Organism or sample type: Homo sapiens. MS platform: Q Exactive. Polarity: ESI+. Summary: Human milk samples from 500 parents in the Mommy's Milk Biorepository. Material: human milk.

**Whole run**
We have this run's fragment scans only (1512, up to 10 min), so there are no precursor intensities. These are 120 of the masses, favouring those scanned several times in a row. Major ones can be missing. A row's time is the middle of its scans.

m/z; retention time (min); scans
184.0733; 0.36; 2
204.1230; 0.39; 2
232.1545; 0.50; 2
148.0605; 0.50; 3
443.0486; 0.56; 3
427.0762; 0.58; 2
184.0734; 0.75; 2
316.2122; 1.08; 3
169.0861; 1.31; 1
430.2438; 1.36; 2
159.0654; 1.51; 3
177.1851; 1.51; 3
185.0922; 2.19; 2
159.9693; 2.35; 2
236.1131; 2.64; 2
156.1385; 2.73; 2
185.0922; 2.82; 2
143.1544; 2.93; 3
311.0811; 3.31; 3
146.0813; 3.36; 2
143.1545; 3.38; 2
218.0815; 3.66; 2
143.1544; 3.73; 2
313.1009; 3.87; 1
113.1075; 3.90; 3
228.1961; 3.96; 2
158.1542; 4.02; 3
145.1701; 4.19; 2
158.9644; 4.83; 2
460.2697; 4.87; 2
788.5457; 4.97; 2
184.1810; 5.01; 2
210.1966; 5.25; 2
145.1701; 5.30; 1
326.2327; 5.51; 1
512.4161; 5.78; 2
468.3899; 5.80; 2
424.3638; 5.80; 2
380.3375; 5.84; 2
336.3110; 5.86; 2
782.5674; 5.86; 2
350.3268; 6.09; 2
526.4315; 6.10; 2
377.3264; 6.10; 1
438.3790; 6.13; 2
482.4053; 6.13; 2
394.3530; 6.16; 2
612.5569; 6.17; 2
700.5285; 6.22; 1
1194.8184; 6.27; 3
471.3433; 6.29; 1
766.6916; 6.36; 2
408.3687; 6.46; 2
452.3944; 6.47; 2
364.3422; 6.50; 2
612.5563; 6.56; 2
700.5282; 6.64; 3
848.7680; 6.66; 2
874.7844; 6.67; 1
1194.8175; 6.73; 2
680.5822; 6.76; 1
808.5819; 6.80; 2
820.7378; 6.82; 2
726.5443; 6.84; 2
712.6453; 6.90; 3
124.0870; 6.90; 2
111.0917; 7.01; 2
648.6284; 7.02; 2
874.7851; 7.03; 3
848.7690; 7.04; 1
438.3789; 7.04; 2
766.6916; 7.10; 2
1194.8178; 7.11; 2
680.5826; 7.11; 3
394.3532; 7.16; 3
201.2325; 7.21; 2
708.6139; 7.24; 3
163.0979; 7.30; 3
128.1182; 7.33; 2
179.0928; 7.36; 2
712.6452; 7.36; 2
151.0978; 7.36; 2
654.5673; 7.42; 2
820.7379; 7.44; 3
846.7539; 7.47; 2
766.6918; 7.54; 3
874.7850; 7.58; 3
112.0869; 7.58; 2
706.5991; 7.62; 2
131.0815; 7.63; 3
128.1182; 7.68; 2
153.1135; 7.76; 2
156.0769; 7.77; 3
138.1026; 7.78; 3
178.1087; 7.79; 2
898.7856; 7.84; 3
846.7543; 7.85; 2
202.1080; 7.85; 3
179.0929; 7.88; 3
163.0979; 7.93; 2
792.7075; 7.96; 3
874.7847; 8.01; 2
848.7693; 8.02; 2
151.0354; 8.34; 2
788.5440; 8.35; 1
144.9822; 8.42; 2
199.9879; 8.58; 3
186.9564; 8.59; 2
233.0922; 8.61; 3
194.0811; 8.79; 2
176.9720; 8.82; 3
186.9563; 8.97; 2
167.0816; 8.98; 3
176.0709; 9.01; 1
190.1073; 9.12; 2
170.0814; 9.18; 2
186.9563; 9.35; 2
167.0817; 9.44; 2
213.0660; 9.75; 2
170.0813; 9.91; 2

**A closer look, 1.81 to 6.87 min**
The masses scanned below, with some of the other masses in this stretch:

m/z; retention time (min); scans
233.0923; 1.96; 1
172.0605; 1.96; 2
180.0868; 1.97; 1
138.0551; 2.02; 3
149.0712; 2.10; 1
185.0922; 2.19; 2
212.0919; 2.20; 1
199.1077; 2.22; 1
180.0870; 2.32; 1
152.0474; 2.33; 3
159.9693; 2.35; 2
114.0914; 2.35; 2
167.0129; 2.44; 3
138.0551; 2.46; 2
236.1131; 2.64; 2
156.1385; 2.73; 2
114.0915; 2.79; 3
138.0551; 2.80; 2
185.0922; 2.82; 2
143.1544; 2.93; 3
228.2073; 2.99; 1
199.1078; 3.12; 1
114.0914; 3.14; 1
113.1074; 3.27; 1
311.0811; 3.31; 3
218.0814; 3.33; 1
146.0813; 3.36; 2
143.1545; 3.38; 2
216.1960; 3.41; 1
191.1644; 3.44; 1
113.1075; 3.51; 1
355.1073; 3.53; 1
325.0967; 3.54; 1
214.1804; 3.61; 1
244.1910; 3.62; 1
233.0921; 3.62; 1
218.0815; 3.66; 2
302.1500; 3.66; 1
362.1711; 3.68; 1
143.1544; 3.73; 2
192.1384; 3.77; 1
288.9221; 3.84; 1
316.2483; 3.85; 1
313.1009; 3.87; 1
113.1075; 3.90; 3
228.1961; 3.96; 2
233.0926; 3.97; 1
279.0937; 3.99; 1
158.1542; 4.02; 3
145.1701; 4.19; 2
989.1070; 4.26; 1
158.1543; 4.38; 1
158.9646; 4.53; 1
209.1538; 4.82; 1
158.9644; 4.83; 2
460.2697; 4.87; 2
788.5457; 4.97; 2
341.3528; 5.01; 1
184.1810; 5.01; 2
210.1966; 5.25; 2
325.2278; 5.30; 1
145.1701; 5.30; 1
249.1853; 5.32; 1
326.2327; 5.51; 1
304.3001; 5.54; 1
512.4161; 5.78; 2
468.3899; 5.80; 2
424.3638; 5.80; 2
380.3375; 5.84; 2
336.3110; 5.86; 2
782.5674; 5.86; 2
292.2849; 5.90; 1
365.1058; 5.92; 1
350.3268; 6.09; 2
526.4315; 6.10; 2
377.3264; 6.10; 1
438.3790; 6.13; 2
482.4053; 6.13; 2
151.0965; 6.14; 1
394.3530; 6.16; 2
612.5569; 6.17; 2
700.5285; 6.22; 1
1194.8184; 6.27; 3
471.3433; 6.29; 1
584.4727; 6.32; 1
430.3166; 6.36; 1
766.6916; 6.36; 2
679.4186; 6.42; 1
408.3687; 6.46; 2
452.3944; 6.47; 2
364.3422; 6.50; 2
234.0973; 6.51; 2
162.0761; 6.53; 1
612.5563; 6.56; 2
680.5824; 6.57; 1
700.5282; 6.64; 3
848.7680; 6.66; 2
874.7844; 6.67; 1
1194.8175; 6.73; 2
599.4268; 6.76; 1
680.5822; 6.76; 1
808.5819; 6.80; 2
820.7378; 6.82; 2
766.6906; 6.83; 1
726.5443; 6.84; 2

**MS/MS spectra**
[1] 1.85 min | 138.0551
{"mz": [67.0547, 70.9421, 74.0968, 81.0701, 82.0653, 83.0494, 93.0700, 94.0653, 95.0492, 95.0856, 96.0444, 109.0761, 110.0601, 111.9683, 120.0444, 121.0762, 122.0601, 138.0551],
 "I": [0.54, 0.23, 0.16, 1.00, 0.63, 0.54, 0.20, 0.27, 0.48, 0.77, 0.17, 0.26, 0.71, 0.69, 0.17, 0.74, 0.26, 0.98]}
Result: Best ion formula, uncertain: C7H8NO2+.

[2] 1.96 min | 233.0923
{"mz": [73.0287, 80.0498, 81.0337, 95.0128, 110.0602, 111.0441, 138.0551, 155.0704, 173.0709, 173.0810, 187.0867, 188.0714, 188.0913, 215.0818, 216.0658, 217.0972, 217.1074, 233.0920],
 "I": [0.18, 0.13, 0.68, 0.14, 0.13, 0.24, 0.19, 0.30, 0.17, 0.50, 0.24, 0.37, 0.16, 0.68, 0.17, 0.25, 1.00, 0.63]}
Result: Composition C12H13N2O3+; not identified further.
Annotated peaks: 73.0287: C3H5O2+ | 80.0498: C5H6N+ | 81.0337: C5H5O+ | 95.0128: C5H3O2+ | 110.0602: C6H8NO+ | 111.0441: C6H7O2+ | 138.0551: C7H8NO2+ | 155.0704: C8H11O3+ | 173.0709: C10H9N2O+ | 187.0867: C11H11N2O+ | 188.0714: C11H10NO2+ | 215.0818: C12H11N2O2+ | 216.0658: C12H10NO3+ | 233.0920: precursor

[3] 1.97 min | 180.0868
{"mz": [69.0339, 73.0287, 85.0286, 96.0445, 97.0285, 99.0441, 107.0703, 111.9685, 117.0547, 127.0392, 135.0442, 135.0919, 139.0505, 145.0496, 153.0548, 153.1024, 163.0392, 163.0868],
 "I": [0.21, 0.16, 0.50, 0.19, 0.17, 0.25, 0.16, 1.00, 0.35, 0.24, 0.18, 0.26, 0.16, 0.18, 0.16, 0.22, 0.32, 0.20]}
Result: Best ion formula, uncertain: C6H14NO5+.

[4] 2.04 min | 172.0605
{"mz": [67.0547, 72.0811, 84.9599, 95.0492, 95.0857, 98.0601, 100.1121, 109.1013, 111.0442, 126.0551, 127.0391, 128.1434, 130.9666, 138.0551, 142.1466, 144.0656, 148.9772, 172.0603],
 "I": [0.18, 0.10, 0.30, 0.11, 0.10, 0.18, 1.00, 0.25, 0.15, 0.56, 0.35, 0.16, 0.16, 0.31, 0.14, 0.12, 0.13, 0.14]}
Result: Composition C7H10NO4+; not identified further. A better scan would help confirm this.

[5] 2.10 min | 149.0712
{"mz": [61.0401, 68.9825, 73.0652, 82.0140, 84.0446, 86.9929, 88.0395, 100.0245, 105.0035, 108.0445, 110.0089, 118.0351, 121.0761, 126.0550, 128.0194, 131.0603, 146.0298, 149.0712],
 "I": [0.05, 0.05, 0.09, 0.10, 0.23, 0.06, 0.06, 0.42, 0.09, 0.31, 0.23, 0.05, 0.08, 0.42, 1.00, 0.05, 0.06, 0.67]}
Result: Best ion formula, uncertain: C8H9N2O+. A better scan would help confirm this. Much of the strong signal is not assigned to this ion.

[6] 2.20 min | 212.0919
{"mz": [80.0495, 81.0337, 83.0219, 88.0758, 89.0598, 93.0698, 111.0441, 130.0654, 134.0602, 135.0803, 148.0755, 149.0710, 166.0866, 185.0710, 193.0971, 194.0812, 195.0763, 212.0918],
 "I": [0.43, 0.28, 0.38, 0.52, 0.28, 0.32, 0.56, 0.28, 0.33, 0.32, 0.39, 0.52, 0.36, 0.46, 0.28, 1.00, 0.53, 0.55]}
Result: Losses from the precursor: H2O to 194.0812, CH2O2 to 166.0866, CH2O2 + H2O to 148.0755, C5H8O4 to 80.0495. By mass alone: 166.0866 C9H12NO2+, 148.0755 C9H10NO+, 135.0803 C9H11O+, 111.0441 C6H7O2+, 93.0698 C7H9+, 89.0598 C4H9O2+, 88.0758 C4H10NO+, 81.0337 C5H5O+, 80.0495 C5H6N+. Possible markers: 89.0598 (polyethylene glycol unit). No confident formula. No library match.

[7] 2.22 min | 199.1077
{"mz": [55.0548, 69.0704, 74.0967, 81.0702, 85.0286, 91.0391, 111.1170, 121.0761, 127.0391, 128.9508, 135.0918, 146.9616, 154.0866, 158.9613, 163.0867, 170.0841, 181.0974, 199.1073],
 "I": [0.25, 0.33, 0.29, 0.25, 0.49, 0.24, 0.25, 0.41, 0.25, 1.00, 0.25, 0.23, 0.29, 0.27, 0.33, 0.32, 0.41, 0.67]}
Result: Composition C9H15N2O3+; not identified further. A better scan would help confirm this.
Annotated peaks: 55.0548: C4H7+ | 69.0704: C5H9+ | 74.0967: C4H12N+ | 81.0702: C6H9+ | 85.0286: C4H5O2+ | 91.0391: C3H7O3+ | 111.1170: C8H15+ | 121.0761: C7H9N2+ | 127.0391: C6H7O3+ | 135.0918: C8H11N2+ | 154.0866: C8H12NO2+ | 163.0867: C9H11N2O+ | 181.0974: C9H13N2O2+ | 199.1073: precursor

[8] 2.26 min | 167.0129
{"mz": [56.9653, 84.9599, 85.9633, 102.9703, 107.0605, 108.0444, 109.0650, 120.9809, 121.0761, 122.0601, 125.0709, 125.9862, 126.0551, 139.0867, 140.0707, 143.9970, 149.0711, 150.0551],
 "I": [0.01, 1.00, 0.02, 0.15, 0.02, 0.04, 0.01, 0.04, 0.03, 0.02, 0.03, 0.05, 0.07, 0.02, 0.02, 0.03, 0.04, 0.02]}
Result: Likely calcium adduct ion: CaC5H7N2O2+.

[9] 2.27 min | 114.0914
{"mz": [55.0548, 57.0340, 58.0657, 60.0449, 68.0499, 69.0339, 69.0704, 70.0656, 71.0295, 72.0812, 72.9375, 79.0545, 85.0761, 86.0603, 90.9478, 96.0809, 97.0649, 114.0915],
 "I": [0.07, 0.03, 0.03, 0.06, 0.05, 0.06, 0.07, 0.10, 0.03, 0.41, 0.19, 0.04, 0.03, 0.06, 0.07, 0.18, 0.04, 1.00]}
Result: Likely formula C6H11NO ([M+H]+, ion C6H12NO+).
Chance of each structure for C6H11NO [M+H]+: 3-iminohexan-2-one, CCCC(=N)C(C)=O 0.08 | 2-Acetylpyrrolidine, CC(=O)C1CCCN1 0.05 | 5-iminohexan-2-one, CC(=N)CCC(C)=O 0.03 | none of these 0.84
Annotated peaks: 55.0548: C4H7+ | 57.0340: C3H5O+ | 58.0657: C3H8N+ | 60.0449: C2H6NO+ | 68.0499: C4H6N+ | 69.0339: C4H5O+ | 69.0704: C5H9+ | 70.0656: C4H8N+ | 72.0812: C4H10N+ | 79.0545: C6H7+ | 86.0603: C4H8NO+ | 96.0809: C6H10N+ | 97.0649: C6H9O+ | 114.0915: precursor

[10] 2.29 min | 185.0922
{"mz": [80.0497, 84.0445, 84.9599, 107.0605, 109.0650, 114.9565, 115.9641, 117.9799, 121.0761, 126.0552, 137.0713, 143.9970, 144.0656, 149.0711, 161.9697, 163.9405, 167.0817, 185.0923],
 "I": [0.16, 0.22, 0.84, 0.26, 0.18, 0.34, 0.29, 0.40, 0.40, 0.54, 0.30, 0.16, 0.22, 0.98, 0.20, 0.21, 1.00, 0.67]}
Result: Composition C8H13N2O3+; not identified further.
Chance of each structure for C8H12N2O3 [M+H]+: 4-pyrazin-2-ylbutane-1,2,3-triol, OCC(O)C(O)Cc1cnccn1 0.22 | 3-[3-(hydroxymethyl)pyrazin-2-yl]propane-1,2-diol, OCc1nccnc1CC(O)CO 0.06 | none of these 0.72
Annotated peaks: 80.0497: C5H6N+ | 84.0445: C4H6NO+ | 107.0605: C6H7N2+ | 109.0650: C7H9O+ | 121.0761: C7H9N2+ | 126.0552: C6H8NO2+ | 137.0713: C7H9N2O+ | 144.0656: C6H10NO3+ | 149.0711: C8H9N2O+ | 167.0817: C8H11N2O2+ | 185.0923: precursor

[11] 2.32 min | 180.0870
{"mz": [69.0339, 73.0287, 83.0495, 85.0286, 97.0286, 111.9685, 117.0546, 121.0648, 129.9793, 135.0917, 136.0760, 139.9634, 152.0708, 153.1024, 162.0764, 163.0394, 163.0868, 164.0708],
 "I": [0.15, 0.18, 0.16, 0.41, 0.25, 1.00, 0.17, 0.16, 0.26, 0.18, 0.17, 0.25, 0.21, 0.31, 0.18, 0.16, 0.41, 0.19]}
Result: Best ion formula, uncertain: C6H14NO5+. Much of the strong signal is not assigned to this ion.

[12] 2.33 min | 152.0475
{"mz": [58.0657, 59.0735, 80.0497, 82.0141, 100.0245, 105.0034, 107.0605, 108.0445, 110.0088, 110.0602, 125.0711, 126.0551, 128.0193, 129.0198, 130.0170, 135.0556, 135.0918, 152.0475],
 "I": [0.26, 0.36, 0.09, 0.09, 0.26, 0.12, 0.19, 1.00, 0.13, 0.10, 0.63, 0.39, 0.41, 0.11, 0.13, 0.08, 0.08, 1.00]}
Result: By mass alone: 108.0445 C6H6NO+, 80.0497 C5H6N+, 58.0657 C3H8N+. No confident formula. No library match.

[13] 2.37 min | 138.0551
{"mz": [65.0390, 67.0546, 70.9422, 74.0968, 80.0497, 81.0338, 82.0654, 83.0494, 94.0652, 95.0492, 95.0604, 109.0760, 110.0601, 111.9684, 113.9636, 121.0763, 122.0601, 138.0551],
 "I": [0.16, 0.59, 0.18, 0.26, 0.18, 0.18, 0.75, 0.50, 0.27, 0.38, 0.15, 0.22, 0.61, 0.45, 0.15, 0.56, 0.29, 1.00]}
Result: Composition C7H8NO2+; not identified further.
Annotated peaks: 65.0390: C5H5+ | 67.0546: C5H7+ | 80.0497: C5H6N+ | 81.0338: C5H5O+ | 82.0654: C5H8N+ | 83.0494: C5H7O+ | 94.0652: C6H8N+ | 95.0492: C6H7O+ | 110.0601: C6H8NO+ | 138.0551: precursor

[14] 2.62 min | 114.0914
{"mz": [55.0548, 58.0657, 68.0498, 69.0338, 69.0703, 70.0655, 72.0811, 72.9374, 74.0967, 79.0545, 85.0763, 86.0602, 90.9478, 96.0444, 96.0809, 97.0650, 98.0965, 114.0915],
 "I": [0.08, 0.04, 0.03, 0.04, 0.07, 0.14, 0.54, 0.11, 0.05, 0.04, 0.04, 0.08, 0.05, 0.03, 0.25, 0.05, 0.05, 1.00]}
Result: Composition C6H12NO+; not identified further.
Annotated peaks: 55.0548: C4H7+ | 58.0657: C3H8N+ | 68.0498: C4H6N+ | 69.0338: C4H5O+ | 69.0703: C5H9+ | 70.0655: C4H8N+ | 72.0811: C4H10N+ | 79.0545: C6H7+ | 86.0602: C4H8NO+ | 96.0809: C6H10N+ | 97.0650: C6H9O+ | 114.0915: precursor

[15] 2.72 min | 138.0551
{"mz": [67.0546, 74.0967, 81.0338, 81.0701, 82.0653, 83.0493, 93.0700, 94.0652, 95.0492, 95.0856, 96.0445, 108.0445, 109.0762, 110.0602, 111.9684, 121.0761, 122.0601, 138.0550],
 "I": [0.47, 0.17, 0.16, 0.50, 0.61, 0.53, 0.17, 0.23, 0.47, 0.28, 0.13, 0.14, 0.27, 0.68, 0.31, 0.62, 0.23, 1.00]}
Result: Composition C7H8NO2+; not identified further.
Annotated peaks: 67.0546: C5H7+ | 81.0338: C5H5O+ | 82.0653: C5H8N+ | 83.0493: C5H7O+ | 94.0652: C6H8N+ | 95.0492: C6H7O+ | 96.0445: C5H6NO+ | 108.0445: C6H6NO+ | 110.0602: C6H8NO+ | 138.0550: precursor

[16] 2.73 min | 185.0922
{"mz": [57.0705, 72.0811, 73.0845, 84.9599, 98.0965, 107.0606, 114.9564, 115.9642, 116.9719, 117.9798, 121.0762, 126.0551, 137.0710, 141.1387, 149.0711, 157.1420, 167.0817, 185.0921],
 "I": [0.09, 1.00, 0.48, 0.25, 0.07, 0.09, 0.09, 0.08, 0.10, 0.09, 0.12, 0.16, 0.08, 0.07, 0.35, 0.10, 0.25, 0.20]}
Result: Composition C8H13N2O3+; not identified further.
Chance of each structure for C8H12N2O3 [M+H]+: 4-pyrazin-2-ylbutane-1,2,3-triol, OCC(O)C(O)Cc1cnccn1 0.14 | none of these 0.86
Annotated peaks: 57.0705: C4H9+ | 72.0811: C4H10N+ | 98.0965: C6H12N+ | 107.0606: C6H7N2+ | 121.0762: C7H9N2+ | 126.0551: C6H8NO2+ | 137.0710: C7H9N2O+ | 149.0711: C8H9N2O+ | 167.0817: C8H11N2O2+ | 185.0921: precursor

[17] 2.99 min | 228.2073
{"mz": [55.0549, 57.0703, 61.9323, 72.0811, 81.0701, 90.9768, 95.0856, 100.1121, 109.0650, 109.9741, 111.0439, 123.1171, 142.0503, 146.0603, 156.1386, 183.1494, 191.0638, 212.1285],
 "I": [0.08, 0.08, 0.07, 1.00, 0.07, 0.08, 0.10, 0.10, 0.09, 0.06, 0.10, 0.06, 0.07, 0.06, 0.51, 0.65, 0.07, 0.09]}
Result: Composition C12H26N3O+; not identified further.
Annotated peaks: 55.0549: C4H7+ | 57.0703: C4H9+ | 72.0811: C4H10N+ | 81.0701: C6H9+ | 95.0856: C7H11+ | 100.1121: C6H14N+ | 109.0650: C7H9O+ | 123.1171: C9H15+ | 156.1386: C9H18NO+ | 183.1494: C10H19N2O+

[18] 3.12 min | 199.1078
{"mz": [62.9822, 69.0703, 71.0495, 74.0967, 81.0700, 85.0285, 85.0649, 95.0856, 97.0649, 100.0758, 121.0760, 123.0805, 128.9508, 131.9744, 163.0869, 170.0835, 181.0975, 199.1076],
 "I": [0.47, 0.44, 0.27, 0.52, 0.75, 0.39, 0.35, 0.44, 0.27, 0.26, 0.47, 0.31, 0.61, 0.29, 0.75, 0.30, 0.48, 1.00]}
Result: Likely formula C9H14N2O3 ([M+H]+, ion C9H15N2O3+).
Chance of each structure for C9H14N2O3 [M+H]+: Metharbital, CCC1(CC)C(=O)NC(=O)N(C)C1=O 0.40 | 2-Methyl-3-(2',3',4'-trihydroxybutyl)pyrazine, Cc1nccnc1CC(O)C(O)CO 0.06 | none of these 0.54
Annotated peaks: 69.0703: C5H9+ | 71.0495: C4H7O+ | 74.0967: C4H12N+ | 81.0700: C6H9+ | 85.0285: C4H5O2+ | 85.0649: C5H9O+ | 95.0856: C7H11+ | 97.0649: C6H9O+ | 100.0758: C5H10NO+ | 121.0760: C7H9N2+ | 123.0805: C8H11O+ | 163.0869: C9H11N2O+ | 181.0975: C9H13N2O2+ | 199.1076: precursor

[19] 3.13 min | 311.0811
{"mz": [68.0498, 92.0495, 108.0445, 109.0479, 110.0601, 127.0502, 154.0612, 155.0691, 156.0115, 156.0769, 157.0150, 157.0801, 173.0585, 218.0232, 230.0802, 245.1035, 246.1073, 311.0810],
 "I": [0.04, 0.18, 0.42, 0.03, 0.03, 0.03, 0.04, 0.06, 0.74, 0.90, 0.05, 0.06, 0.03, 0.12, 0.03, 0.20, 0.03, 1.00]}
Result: Sulfadimethoxine, C12H14N4O4S, [M+H]+, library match (level 2). SMILES COc1cc(NS(=O)(=O)c2ccc(N)cc2)nc(OC)n1 Alternative with the same formula: Sulfadoxine (COc1ncnc(NS(=O)(=O)c2ccc(N)cc2)c1OC). Class: Benzenoids > Benzene and substituted derivatives.
Annotated peaks: 92.0495: C6H6N+ | 108.0445: C6H6NO+ | 110.0601: C6H8NO+ | 127.0502: C5H7N2O2+ | 154.0612: C6H8N3O2+ | 156.0115: C6H6NO2S+ | 156.0769: C6H10N3O2+ | 218.0232: C6H8N3O4S+ | 245.1035: C12H13N4O2+ | 311.0810: precursor

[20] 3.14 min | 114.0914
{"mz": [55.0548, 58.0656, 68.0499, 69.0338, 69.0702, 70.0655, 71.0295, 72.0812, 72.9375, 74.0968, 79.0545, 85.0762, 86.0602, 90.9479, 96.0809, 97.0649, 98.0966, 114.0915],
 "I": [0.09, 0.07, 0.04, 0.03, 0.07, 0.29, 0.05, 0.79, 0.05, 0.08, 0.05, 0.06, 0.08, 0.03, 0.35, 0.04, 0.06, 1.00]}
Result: Likely formula C6H11NO ([M+H]+, ion C6H12NO+).
Chance of each structure for C6H11NO [M+H]+: 3-iminohexan-2-one, CCCC(=N)C(C)=O 0.08 | 2-Acetylpyrrolidine, CC(=O)C1CCCN1 0.05 | 5-iminohexan-2-one, CC(=N)CCC(C)=O 0.03 | none of these 0.84
Annotated peaks: 55.0548: C4H7+ | 58.0656: C3H8N+ | 68.0499: C4H6N+ | 69.0338: C4H5O+ | 69.0702: C5H9+ | 70.0655: C4H8N+ | 72.0812: C4H10N+ | 79.0545: C6H7+ | 86.0602: C4H8NO+ | 96.0809: C6H10N+ | 97.0649: C6H9O+ | 114.0915: precursor

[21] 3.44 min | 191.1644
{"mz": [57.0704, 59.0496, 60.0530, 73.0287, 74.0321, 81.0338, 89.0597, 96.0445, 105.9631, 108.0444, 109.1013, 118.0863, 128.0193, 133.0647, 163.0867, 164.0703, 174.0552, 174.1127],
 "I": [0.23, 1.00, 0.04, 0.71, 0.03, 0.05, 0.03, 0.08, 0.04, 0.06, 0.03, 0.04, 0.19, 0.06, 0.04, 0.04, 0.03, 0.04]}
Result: Likely formula C10H22O3 ([M+H]+, ion C10H23O3+). Class: Organooxygen compounds.
Chance of each structure for C10H22O3 [M+H]+: 1-(1-butoxypropan-2-yloxy)propan-2-ol, CCCCOCC(C)OCC(C)O 0.22 | 2-(2-butoxypropoxy)propan-1-ol, CCCCOC(C)COC(C)CO 0.06 | 3-(3-butoxypropoxy)propan-1-ol, CCCCOCCCOCCCO (in silico) 0.04 | none of these 0.68
Annotated peaks: 57.0704: C4H9+ | 59.0496: C3H7O+ | 73.0287: C3H5O2+

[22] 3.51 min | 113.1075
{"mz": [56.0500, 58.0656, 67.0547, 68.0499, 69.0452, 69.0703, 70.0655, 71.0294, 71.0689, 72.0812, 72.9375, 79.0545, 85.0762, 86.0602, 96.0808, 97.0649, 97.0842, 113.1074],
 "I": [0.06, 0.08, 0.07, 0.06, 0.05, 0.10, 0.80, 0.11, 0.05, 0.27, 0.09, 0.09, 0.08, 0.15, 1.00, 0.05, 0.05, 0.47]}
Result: Composition C6H13N2+; not identified further.
Annotated peaks: 56.0500: C3H6N+ | 58.0656: C3H8N+ | 67.0547: C5H7+ | 68.0499: C4H6N+ | 69.0452: C3H5N2+ | 69.0703: C5H9+ | 70.0655: C4H8N+ | 72.0812: C4H10N+ | 85.0762: C4H9N2+ | 96.0808: C6H10N+ | 113.1074: precursor

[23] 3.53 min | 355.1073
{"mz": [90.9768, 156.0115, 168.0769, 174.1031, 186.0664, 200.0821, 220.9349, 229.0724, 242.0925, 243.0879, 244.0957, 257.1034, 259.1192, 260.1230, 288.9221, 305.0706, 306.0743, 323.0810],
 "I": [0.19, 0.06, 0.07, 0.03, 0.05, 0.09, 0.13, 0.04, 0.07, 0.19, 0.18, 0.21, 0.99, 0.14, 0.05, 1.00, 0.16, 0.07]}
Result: Likely formula C14H18N4O5S ([M+H]+, ion C14H19N4O5S+).
Annotated peaks: 156.0115: C6H6NO2S+ | 168.0769: C7H10N3O2+ | 186.0664: C10H8N3O+ | 200.0821: C11H10N3O+ | 242.0925: C13H12N3O2+ | 243.0879: C12H11N4O2+ | 244.0957: C12H12N4O2+• | 257.1034: C13H13N4O2+ | 259.1192: C13H15N4O2+ | 305.0706: C13H13N4O3S+ | 323.0810: C13H15N4O4S+

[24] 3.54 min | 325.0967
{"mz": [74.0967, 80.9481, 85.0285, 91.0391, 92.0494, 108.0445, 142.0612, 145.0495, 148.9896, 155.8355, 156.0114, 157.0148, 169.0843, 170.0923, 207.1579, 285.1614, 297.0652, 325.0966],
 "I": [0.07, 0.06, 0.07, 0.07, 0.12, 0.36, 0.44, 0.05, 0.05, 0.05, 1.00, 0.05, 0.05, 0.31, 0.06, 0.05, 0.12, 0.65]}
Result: Likely formula C13H16N4O4S ([M+H]+, ion C13H17N4O4S+). Class: Benzene and substituted derivatives.
Chance of each structure for C13H16N4O4S [M+H]+: CCOc1nc(NS(=O)(=O)c2ccc(N)cc2)cc(OC)n1 (in silico) 0.09 | CCOc1cc(NS(=O)(=O)c2ccc(N)cc2)nc(OC)n1 (in silico) 0.05 | CCOc1cc(OC)nc(NS(=O)(=O)c2ccc(N)cc2)n1 (in silico) 0.03 | none of these 0.83
Annotated peaks: 74.0967: C4H12N+ | 85.0285: C4H5O2+ | 91.0391: C3H7O3+ | 92.0494: C6H6N+ | 108.0445: C6H6NO+ | 142.0612: C5H8N3O2+ | 145.0495: C6H9O4+ | 148.9896: C4H5O4S+ | 156.0114: C6H6NO2S+ | 170.0923: C7H12N3O2+ | 297.0652: C11H13N4O4S+ | 325.0966: precursor

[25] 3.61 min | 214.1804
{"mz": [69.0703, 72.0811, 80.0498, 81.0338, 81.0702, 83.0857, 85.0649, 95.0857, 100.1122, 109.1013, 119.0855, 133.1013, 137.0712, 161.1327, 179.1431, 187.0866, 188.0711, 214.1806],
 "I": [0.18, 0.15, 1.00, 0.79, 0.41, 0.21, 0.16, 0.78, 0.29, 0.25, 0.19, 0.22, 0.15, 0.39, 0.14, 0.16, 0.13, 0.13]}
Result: Composition C12H24NO2+; not identified further.
Annotated peaks: 69.0703: C5H9+ | 81.0338: C5H5O+ | 81.0702: C6H9+ | 83.0857: C6H11+ | 85.0649: C5H9O+ | 95.0857: C7H11+ | 109.1013: C8H13+ | 119.0855: C9H11+ | 133.1013: C10H13+ | 161.1327: C12H17+ | 179.1431: C12H19O+ | 214.1806: precursor

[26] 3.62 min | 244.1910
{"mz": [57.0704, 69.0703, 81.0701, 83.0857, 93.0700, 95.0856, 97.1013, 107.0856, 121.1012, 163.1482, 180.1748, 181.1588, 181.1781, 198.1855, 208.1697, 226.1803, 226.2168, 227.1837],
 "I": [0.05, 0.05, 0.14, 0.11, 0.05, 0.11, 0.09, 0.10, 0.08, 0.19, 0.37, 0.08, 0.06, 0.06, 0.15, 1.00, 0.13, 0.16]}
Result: Likely formula C13H25NO3 ([M+H]+, ion C13H26NO3+). Class: Fatty Acyls.
Chance of each structure for C13H25NO3 [M+H]+: 13-amino-13-oxotridecanoic acid, NC(=O)CCCCCCCCCCCC(=O)O (in silico) 0.21 | none of these 0.79
Annotated peaks: 57.0704: C4H9+ | 69.0703: C5H9+ | 81.0701: C6H9+ | 83.0857: C6H11+ | 93.0700: C7H9+ | 95.0856: C7H11+ | 97.1013: C7H13+ | 107.0856: C8H11+ | 121.1012: C9H13+ | 163.1482: C12H19+ | 180.1748: C12H22N+ | 181.1588: C12H21O+ | 198.1855: C12H24NO+ | 208.1697: C13H22NO+ | 226.1803: C13H24NO2+

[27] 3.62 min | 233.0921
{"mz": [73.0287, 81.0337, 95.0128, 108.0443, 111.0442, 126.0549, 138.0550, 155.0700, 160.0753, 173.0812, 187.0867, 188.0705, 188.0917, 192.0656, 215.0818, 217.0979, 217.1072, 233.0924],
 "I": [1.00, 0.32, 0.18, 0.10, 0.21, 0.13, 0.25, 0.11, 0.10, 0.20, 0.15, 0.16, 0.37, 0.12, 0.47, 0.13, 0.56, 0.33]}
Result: Composition C12H13N2O3+; not identified further.
Annotated peaks: 73.0287: C3H5O2+ | 81.0337: C5H5O+ | 95.0128: C5H3O2+ | 108.0443: C6H6NO+ | 111.0442: C6H7O2+ | 126.0549: C6H8NO2+ | 138.0550: C7H8NO2+ | 155.0700: C8H11O3+ | 160.0753: C10H10NO+ | 187.0867: C11H11N2O+ | 188.0705: C11H10NO2+ | 192.0656: C10H10NO3+ | 215.0818: C12H11N2O2+ | 233.0924: precursor

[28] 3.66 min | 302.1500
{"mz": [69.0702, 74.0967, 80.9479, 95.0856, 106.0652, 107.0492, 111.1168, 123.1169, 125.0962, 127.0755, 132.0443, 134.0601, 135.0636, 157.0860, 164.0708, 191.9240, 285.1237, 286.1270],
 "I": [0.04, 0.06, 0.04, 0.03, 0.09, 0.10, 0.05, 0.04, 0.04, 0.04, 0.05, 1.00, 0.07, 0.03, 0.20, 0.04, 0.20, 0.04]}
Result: Likely formula C16H16N2O3 ([M+NH4]+, ion C16H20N3O3+).
Chance of each structure for C16H16N2O3 [M+NH4]+: COC(=O)Nc1ccc(Cc2ccc(NC=O)cc2)cc1 (in silico) 0.19 | none of these 0.81
Annotated peaks: 74.0967: C4H12N+ | 106.0652: C7H8N+ | 107.0492: C7H7O+ | 111.1168: C8H15+ | 132.0443: C8H6NO+ | 134.0601: C8H8NO+ | 164.0708: C9H10NO2+ | 285.1237: C16H17N2O3+

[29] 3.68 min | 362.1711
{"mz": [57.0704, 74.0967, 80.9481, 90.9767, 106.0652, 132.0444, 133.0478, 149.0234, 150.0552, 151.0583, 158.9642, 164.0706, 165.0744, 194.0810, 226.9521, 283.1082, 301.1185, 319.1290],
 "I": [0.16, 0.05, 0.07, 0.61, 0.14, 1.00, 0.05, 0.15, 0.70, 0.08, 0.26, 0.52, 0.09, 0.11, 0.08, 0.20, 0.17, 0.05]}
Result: Likely formula C18H20N2O5 ([M+NH4]+, ion C18H24N3O5+). Class: Benzene and substituted derivatives.
Chance of each structure for C18H20N2O5 [M+NH4]+: COC(=O)Nc1ccc(Cc2ccc(NC(=O)OCCO)cc2)cc1 (in silico) 0.22 | none of these 0.78
Annotated peaks: 57.0704: C4H9+ | 74.0967: C4H12N+ | 106.0652: C7H8N+ | 132.0444: C8H6NO+ | 149.0234: C8H5O3+ | 150.0552: C8H8NO2+ | 164.0706: C9H10NO2+ | 194.0810: C10H12NO3+ | 283.1082: C16H15N2O3+ | 301.1185: C16H17N2O4+ | 319.1290: C16H19N2O5+

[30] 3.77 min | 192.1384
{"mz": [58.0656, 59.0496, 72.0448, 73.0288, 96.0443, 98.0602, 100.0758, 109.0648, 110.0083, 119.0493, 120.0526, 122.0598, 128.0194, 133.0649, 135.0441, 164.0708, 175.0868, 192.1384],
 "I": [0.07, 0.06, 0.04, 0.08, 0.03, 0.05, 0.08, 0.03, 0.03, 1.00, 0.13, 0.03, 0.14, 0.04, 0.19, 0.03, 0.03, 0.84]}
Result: Composition C12H18NO+; not identified further. Class: Benzene and substituted derivatives.
Annotated peaks: 58.0656: C3H8N+ | 59.0496: C3H7O+ | 98.0602: C5H8NO+ | 100.0758: C5H10NO+ | 119.0493: C8H7O+ | 192.1384: precursor

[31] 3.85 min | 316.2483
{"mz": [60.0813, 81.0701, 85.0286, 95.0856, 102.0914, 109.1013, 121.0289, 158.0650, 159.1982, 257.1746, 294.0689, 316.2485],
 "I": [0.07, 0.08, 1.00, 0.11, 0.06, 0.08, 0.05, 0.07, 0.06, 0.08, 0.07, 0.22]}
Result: [M+H]+ of CAR 10:0, C17H33NO4 (rule-based lipid annotation).
Annotated peaks: 60.0813: C3H10N+ | 81.0701: C6H9+ | 85.0286: C4H5O2+ | 95.0856: C7H11+ | 102.0914: C5H12NO+ | 109.1013: C8H13+ | 121.0289: C7H5O2+ | 257.1746: C14H25O4+ | 316.2485: precursor

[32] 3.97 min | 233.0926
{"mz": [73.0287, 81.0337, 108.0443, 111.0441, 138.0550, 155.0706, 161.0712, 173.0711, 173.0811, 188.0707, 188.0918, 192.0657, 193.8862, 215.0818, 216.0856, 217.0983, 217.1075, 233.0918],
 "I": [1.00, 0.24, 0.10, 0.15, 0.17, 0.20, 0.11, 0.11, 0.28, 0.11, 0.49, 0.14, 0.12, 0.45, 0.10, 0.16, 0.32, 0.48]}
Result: Composition C12H13N2O3+; not identified further.
Annotated peaks: 73.0287: C3H5O2+ | 81.0337: C5H5O+ | 108.0443: C6H6NO+ | 111.0441: C6H7O2+ | 138.0550: C7H8NO2+ | 155.0706: C8H11O3+ | 161.0712: C9H9N2O+ | 173.0711: C10H9N2O+ | 188.0707: C11H10NO2+ | 192.0657: C10H10NO3+ | 215.0818: C12H11N2O2+ | 233.0918: precursor

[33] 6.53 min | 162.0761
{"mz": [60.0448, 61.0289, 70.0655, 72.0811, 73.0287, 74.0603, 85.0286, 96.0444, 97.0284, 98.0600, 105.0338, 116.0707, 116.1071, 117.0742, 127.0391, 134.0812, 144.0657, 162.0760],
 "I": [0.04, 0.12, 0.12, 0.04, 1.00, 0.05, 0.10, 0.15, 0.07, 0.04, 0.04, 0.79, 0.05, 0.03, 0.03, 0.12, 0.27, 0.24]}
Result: Composition C6H12NO4+; not identified further.
Annotated peaks: 60.0448: C2H6NO+ | 61.0289: C2H5O2+ | 70.0655: C4H8N+ | 73.0287: C3H5O2+ | 74.0603: C3H8NO+ | 85.0286: C4H5O2+ | 96.0444: C5H6NO+ | 97.0284: C5H5O2+ | 116.0707: C5H10NO2+ | 134.0812: C5H12NO3+ | 144.0657: C6H10NO3+ | 162.0760: precursor

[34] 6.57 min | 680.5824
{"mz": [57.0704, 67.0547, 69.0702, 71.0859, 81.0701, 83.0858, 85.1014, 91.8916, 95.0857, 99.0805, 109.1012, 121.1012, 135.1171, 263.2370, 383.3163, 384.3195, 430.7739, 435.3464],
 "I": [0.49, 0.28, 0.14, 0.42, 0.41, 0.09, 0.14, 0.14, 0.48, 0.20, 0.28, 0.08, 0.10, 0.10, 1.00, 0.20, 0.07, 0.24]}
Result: Likely formula C41H74O6 ([M+NH4]+, ion C41H78NO6+). Class: Glycerolipids.
Annotated peaks: 57.0704: C4H9+ | 67.0547: C5H7+ | 69.0702: C5H9+ | 71.0859: C5H11+ | 81.0701: C6H9+ | 83.0858: C6H11+ | 85.1014: C6H13+ | 95.0857: C7H11+ | 99.0805: C6H11O+ | 109.1012: C8H13+ | 121.1012: C9H13+ | 135.1171: C10H15+ | 263.2370: C18H31O+ | 383.3163: C23H43O4+ | 435.3464: C27H47O4+

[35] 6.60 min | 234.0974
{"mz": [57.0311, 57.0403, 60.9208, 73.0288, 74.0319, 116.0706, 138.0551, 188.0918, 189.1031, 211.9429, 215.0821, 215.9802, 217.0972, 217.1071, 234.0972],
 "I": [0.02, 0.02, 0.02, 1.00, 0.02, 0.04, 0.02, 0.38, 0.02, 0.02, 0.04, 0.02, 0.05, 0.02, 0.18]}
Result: Composition C9H16NO6+; not identified further. Class: Carboxylic acids and derivatives.
Chance of each structure for C9H15NO6 [M+H]+: 2-[bis(2-formyloxyethyl)amino]ethyl formate, O=COCCN(CCOC=O)CCOC=O 0.42 | 3-[bis(2-formyloxyethyl)amino]propanoic acid, O=COCCN(CCOC=O)CCC(=O)O 0.05 | 3-[bis(2-carboxyethyl)amino]propanoic acid, O=C(O)CCN(CCC(=O)O)CCC(=O)O 0.04 | none of these 0.49
Annotated peaks: 73.0288: C3H5O2+ | 188.0918: C8H14NO4+ | 234.0972: precursor

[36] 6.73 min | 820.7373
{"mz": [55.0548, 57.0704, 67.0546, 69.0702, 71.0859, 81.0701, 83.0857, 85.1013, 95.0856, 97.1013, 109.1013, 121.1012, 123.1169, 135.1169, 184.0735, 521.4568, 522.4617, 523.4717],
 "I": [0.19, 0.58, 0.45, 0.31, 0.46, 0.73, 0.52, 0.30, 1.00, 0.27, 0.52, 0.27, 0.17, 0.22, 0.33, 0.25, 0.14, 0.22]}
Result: C51H98NO6+ fits the precursor's mass; [M+NH4]+ of C51H94O6. Structure not assigned.
Annotated peaks: 55.0548: C4H7+ | 57.0704: C4H9+ | 67.0546: C5H7+ | 69.0702: C5H9+ | 71.0859: C5H11+ | 81.0701: C6H9+ | 83.0857: C6H11+ | 85.1013: C6H13+ | 95.0856: C7H11+ | 97.1013: C7H13+ | 109.1013: C8H13+ | 121.1012: C9H13+ | 123.1169: C9H15+ | 135.1169: C10H15+ | 521.4568: C33H61O4+ | 523.4717: C33H63O4+

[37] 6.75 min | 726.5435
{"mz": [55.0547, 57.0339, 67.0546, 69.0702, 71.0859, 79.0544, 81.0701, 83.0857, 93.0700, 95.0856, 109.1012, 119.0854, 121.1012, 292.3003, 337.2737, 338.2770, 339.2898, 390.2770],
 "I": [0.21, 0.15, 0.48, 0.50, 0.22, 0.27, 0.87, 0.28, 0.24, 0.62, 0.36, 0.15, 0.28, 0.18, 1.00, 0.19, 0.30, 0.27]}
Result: Composition C41H77NO7P+; not identified further. Class: Glycerophospholipids.
Annotated peaks: 55.0547: C4H7+ | 57.0339: C3H5O+ | 67.0546: C5H7+ | 69.0702: C5H9+ | 71.0859: C5H11+ | 79.0544: C6H7+ | 81.0701: C6H9+ | 83.0857: C6H11+ | 93.0700: C7H9+ | 95.0856: C7H11+ | 109.1012: C8H13+ | 119.0854: C9H11+ | 121.1012: C9H13+ | 292.3003: C20H38N+ | 337.2737: C21H37O3+ | 339.2898: C21H39O3+ | 390.2770: C20H41NO4P+

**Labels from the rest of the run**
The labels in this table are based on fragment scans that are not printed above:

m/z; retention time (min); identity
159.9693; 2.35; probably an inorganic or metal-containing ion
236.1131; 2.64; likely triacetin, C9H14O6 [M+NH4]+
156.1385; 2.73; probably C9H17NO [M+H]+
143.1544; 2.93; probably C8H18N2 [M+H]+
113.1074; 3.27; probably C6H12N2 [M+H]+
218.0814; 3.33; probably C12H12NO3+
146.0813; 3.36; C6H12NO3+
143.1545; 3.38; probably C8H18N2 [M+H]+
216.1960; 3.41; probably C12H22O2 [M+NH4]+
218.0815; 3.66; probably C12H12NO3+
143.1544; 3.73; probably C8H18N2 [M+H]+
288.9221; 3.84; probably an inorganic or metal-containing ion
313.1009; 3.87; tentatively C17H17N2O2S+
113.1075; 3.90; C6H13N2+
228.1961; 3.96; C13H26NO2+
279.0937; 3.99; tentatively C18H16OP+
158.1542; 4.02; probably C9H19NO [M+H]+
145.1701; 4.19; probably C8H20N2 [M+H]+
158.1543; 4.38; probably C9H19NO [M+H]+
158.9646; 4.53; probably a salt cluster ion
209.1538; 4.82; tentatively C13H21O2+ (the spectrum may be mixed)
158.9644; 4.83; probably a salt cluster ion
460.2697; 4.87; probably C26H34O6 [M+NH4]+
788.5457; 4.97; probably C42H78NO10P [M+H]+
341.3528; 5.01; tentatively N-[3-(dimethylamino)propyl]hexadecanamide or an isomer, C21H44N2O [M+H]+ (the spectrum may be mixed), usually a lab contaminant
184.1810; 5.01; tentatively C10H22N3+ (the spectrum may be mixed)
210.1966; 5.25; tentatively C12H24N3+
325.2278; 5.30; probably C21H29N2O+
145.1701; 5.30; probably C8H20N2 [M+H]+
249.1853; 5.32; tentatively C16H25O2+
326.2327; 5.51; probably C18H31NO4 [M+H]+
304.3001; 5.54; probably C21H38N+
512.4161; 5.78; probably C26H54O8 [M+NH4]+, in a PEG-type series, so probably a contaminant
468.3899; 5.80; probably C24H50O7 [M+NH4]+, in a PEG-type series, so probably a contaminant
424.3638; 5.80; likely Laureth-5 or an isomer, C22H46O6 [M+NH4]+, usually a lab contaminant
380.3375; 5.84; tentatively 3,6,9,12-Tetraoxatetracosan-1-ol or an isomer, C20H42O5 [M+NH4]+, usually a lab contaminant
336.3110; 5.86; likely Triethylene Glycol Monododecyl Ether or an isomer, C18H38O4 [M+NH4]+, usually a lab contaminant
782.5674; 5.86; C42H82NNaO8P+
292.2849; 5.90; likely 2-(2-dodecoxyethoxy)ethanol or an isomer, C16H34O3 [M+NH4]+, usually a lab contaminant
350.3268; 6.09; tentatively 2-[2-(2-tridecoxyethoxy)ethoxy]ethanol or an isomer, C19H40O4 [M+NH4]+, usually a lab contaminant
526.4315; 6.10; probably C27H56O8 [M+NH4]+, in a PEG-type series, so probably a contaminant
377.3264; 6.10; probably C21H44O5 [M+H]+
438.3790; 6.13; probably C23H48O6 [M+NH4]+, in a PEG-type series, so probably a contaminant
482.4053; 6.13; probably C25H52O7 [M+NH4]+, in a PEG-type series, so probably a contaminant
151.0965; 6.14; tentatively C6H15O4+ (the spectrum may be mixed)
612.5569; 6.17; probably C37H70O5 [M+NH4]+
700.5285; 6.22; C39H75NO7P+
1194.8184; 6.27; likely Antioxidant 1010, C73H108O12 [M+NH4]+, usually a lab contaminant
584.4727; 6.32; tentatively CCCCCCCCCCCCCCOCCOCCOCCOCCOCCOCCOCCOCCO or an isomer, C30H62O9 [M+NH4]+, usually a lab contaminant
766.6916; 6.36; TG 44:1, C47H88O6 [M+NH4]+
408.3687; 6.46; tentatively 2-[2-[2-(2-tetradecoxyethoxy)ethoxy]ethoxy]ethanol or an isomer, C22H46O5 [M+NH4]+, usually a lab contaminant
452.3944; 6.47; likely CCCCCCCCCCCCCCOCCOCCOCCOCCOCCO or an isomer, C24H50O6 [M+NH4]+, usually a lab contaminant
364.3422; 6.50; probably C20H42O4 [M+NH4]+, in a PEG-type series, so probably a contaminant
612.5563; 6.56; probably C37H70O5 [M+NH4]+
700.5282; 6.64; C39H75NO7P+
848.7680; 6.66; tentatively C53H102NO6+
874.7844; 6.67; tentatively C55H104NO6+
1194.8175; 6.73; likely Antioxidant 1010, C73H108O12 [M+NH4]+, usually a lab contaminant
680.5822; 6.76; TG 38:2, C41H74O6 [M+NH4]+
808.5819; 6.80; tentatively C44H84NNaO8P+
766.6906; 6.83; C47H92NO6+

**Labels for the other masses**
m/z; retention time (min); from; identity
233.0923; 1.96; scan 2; C12H13N2O3+
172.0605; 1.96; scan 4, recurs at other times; probably C7H10NO4+ (perhaps background, or a peak's tail)
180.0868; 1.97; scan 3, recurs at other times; tentatively C6H14NO5+ (perhaps background, or a peak's tail)
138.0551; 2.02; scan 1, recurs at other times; tentatively C7H8NO2+ (perhaps background, or a peak's tail)
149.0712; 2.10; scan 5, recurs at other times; tentatively C8H9N2O+ (the spectrum may be mixed) (perhaps background, or a peak's tail)
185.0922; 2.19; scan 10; C8H13N2O3+
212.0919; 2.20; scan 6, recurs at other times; no label (perhaps background, or a peak's tail)
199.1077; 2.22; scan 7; probably C9H15N2O3+
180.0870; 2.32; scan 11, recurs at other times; tentatively C6H14NO5+ (the spectrum may be mixed) (perhaps background, or a peak's tail)
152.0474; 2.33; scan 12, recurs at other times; no label (perhaps background, or a peak's tail)
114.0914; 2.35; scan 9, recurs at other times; probably C6H11NO [M+H]+ (perhaps background, or a peak's tail)
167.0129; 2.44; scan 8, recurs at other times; probably a calcium adduct ion (perhaps background, or a peak's tail)
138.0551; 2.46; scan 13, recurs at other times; C7H8NO2+ (perhaps background, or a peak's tail)
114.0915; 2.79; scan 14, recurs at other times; C6H12NO+ (perhaps background, or a peak's tail)
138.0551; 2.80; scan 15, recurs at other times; C7H8NO2+ (perhaps background, or a peak's tail)
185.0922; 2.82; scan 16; C8H13N2O3+
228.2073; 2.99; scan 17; C12H26N3O+
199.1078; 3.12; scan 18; probably C9H14N2O3 [M+H]+
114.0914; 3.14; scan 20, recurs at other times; probably C6H11NO [M+H]+ (perhaps background, or a peak's tail)
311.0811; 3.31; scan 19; putatively Sulfadimethoxine or an isomer, C12H14N4O4S [M+H]+, often an added standard
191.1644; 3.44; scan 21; probably C10H22O3 [M+H]+
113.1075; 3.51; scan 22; C6H13N2+
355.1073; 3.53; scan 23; probably C14H18N4O5S [M+H]+
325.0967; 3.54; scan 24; probably C13H16N4O4S [M+H]+
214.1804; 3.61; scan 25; C12H24NO2+
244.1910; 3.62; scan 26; probably C13H25NO3 [M+H]+
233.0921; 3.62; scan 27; C12H13N2O3+
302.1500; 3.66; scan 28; probably C16H16N2O3 [M+NH4]+
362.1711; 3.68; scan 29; probably C18H20N2O5 [M+NH4]+
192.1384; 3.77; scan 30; C12H18NO+
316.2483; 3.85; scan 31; CAR 10:0, C17H33NO4 [M+H]+
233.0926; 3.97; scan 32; C12H13N2O3+
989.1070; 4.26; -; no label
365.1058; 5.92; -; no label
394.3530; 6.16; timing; probably [M+NH4]+ of the molecule that gives 377.3264 (C21H44O5)
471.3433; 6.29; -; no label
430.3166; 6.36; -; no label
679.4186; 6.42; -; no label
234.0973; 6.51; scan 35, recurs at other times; C9H16NO6+ (perhaps background, or a peak's tail)
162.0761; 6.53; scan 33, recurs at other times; C6H12NO4+ (perhaps background, or a peak's tail)
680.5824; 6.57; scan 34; probably C41H74O6 [M+NH4]+
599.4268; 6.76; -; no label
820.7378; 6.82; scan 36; probably C51H94O6 [M+NH4]+
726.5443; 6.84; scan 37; C41H77NO7P+

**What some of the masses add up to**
- At 6.10 min, 2 masses probably come from one molecule, C21H44O5: 377.3264 [M+H]+ and 394.3530 [M+NH4]+.